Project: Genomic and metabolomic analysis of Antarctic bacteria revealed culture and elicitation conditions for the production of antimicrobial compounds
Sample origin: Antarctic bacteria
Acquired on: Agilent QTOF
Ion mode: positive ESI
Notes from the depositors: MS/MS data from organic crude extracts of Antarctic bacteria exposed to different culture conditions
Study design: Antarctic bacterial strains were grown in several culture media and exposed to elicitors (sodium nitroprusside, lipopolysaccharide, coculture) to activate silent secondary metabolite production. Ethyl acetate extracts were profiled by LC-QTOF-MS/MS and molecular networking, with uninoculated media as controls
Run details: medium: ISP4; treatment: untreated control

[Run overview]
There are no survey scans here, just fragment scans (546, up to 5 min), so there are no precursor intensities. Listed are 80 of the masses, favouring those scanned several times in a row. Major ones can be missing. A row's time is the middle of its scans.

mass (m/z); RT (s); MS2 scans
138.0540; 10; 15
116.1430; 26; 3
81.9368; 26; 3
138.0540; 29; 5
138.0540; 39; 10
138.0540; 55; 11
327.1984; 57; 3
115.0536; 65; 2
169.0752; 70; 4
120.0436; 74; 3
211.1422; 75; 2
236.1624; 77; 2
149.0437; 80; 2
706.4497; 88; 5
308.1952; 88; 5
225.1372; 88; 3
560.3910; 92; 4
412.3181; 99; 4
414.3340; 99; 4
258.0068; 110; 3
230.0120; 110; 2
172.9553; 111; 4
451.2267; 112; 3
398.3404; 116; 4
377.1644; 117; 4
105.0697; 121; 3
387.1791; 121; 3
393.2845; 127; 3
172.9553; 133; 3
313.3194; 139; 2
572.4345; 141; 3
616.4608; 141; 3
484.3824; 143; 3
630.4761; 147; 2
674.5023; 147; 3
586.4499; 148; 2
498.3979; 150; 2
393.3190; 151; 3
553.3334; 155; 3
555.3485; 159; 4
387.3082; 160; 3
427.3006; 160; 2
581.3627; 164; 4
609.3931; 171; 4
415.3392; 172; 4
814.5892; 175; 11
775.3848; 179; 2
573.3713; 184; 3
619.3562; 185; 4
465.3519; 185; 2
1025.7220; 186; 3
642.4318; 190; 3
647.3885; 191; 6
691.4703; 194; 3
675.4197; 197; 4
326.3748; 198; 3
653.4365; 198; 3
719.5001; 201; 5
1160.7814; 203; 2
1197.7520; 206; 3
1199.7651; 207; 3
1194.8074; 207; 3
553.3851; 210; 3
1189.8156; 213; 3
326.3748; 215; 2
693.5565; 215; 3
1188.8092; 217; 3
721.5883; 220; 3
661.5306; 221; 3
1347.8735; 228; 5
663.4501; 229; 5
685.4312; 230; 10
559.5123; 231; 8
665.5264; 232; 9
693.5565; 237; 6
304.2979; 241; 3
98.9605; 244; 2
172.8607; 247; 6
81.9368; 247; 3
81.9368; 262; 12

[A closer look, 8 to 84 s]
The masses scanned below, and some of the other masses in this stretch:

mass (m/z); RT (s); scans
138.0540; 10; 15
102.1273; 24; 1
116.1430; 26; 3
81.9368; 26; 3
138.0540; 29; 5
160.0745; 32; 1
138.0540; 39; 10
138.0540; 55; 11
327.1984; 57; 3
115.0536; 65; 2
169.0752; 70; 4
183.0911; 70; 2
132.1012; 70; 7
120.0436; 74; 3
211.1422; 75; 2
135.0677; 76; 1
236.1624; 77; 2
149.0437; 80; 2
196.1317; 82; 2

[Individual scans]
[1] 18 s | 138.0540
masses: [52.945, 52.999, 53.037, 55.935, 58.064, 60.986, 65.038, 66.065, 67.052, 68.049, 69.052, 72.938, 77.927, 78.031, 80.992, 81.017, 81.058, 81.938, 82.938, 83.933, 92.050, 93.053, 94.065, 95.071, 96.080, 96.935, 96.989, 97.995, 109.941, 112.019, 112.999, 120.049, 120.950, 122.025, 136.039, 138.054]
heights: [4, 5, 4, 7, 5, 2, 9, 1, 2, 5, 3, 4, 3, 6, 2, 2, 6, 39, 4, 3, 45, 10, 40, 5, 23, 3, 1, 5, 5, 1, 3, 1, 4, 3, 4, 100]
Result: Composition C7H8NO2+; not identified further.

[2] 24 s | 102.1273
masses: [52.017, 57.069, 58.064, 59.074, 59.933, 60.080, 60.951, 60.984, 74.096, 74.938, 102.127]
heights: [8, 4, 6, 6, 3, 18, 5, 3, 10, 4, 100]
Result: Composition C6H16N+; not identified further. Class: Organonitrogen compounds.
Peak formulas, by exact mass: 57.069 C4H9+ | 58.064 C3H8N+ | 60.080 C3H10N+ | 74.096 C4H12N+ | 102.127 C6H16N+ (precursor)

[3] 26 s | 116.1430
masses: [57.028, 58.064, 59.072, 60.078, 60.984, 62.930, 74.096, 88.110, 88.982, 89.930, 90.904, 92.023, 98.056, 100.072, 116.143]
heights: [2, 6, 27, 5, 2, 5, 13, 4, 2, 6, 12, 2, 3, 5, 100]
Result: Composition C7H18N+; not identified further. A better scan would help confirm this.
Peak formulas, by exact mass: 58.064 C3H8N+ | 74.096 C4H12N+ | 116.143 C7H18N+ (precursor)

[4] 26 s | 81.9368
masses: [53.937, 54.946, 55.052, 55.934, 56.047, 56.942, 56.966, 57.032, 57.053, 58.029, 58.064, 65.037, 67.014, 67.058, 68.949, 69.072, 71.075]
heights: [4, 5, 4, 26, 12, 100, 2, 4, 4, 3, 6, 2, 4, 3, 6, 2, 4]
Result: Reads as inorganic or metal-containing ion.

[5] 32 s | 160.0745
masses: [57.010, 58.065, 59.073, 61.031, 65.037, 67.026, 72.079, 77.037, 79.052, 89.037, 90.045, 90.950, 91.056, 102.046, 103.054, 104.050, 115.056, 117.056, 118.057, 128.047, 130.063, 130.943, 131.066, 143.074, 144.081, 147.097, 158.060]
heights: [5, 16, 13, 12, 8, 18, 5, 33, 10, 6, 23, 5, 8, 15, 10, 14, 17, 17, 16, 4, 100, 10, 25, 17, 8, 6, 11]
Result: Composition C10H10NO+; not identified further.

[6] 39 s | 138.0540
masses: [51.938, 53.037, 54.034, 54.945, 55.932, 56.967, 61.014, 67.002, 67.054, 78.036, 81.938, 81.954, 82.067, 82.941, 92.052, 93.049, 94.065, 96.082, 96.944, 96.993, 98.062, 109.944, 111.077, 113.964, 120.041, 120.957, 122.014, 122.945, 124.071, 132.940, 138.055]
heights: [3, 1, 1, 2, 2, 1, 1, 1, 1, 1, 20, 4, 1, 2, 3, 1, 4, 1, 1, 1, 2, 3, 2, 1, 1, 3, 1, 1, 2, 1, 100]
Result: Best ion formula, uncertain: C7H8NO2+.

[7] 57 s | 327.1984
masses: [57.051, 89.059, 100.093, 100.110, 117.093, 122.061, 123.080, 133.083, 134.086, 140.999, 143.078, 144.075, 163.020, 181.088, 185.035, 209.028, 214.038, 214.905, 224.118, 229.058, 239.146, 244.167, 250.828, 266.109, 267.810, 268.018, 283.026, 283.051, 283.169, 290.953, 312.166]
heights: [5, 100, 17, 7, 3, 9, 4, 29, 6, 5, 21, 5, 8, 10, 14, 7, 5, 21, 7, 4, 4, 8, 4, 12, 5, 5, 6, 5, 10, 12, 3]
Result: [M+H]+ of C14H30O8; best candidate, uncertain: heptaethylene glycol, OCCOCCOCCOCCOCCOCCOCCO. Some main peaks are unassigned, so the spectrum may be mixed.

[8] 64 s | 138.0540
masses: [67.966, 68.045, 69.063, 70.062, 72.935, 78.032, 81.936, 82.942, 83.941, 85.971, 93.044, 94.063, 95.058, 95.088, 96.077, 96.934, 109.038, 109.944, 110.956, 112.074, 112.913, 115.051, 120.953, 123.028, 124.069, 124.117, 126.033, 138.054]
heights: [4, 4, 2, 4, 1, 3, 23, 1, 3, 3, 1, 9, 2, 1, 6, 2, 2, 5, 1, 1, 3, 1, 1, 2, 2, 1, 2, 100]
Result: Best ion formula, uncertain: C7H8NO2+.

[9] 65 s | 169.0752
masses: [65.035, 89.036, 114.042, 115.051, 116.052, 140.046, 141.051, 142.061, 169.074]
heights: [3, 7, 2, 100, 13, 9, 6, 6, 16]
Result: Composition C11H9N2+; not identified further. A better scan would help confirm this. Some main peaks are unassigned, so the spectrum may be mixed.

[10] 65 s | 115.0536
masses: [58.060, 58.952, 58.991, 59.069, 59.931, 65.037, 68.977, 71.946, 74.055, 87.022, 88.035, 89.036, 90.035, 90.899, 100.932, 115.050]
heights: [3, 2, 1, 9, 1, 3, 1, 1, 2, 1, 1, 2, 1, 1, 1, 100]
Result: Neutral losses: C2H4 to 87.022, C4H8 to 58.991. Formula: undetermined. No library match.

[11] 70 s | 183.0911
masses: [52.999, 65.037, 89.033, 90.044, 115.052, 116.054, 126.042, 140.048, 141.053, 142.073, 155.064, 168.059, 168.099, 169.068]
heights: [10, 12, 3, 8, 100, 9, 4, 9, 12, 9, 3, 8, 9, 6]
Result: Tentatively Harman, Cc1nccc2c1[nH]c1ccccc12 or a related isomer (C12H10N2, [M+H]+).
Peak formulas, by exact mass: 65.037 C5H5+ | 115.052 C9H7+ | 140.048 C10H6N+
Ranked candidates for C12H10N2 [M+H]+: Harman, Cc1nccc2c1[nH]c1ccccc12: 0.43 | Marinoquinoline A, Cc1nc2ccccc2c2cc[nH]c12: 0.08 | Cc1[nH]ccc2c3ccccc3nc1-2 (in silico): 0.04 | something else: 0.45

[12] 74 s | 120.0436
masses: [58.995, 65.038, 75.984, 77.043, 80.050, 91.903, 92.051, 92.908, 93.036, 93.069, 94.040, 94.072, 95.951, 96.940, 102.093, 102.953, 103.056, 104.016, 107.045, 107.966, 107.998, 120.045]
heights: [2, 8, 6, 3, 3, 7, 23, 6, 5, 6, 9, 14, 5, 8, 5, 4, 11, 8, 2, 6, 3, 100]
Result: C7H6NO+; most likely C7H5NO as [M+H]+. No structure assigned.

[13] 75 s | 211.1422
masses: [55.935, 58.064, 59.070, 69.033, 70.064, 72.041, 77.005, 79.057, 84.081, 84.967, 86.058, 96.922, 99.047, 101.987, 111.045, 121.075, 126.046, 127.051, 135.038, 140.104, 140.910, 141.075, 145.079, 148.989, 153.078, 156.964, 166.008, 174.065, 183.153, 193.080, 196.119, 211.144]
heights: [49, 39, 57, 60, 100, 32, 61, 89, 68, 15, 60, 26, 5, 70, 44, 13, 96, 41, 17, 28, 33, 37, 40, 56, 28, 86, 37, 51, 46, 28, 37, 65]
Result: Composition C11H19N2O2+; not identified further. A better scan would help confirm this. Some main peaks are unassigned, so the spectrum may be mixed.

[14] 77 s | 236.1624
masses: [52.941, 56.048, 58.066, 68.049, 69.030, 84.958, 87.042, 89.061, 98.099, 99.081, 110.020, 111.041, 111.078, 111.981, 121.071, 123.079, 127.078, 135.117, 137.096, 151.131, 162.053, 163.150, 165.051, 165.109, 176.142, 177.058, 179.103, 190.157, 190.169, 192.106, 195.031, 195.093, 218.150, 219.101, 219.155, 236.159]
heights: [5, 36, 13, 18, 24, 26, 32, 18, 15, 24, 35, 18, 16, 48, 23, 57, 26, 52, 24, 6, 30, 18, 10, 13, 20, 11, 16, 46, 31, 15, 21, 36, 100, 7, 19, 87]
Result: Neutral losses: CH2O2 to 190.157, C2H4O2 to 176.142. Fragments with one fitting formula: 135.117 C10H15+, 99.081 C6H11O+, 89.061 C4H9O2+, 58.066 C3H8N+, 56.048 C3H6N+. Possible markers: 89.061 (polyethylene glycol unit). Formula: undetermined. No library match.

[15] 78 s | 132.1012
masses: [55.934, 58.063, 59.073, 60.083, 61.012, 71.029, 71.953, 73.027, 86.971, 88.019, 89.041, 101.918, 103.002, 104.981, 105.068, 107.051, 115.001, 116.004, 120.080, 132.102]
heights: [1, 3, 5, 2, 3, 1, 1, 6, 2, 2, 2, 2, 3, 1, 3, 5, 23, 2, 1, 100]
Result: Best ion formula, uncertain: C6H14NO2+.

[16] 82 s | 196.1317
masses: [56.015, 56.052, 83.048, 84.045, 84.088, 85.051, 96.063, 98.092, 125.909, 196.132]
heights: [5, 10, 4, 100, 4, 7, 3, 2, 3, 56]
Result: Composition C11H18NO2+; not identified further. A better scan would help confirm this.
Peak formulas, by exact mass: 83.048 C5H7O+ | 84.045 C4H6NO+ | 196.132 C11H18NO2+ (precursor)

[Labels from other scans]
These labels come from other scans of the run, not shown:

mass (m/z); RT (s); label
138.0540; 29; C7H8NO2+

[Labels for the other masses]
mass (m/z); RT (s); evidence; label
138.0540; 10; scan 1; probably C7H8NO2+
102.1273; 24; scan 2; C6H16N+
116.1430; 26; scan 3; probably C7H18N+
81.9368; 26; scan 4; probably an inorganic or metal-containing ion
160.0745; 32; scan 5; probably C10H10NO+
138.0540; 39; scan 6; tentatively C7H8NO2+
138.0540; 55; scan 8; tentatively C7H8NO2+
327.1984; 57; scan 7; tentatively heptaethylene glycol, C14H30O8 [M+H]+ (the spectrum may be mixed), usually a lab contaminant
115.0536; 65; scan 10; unlabelled
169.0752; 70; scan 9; probably C11H9N2+ (the spectrum may be mixed)
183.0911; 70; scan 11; tentatively Harman or an isomer, C12H10N2 [M+H]+
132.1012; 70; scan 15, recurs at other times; tentatively C6H14NO2+ (perhaps background, or a peak's tail)
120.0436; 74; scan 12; probably C7H5NO [M+H]+
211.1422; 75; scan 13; probably C11H19N2O2+ (the spectrum may be mixed)
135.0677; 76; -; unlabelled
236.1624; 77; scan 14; unlabelled
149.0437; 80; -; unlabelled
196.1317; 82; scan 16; probably C11H18NO2+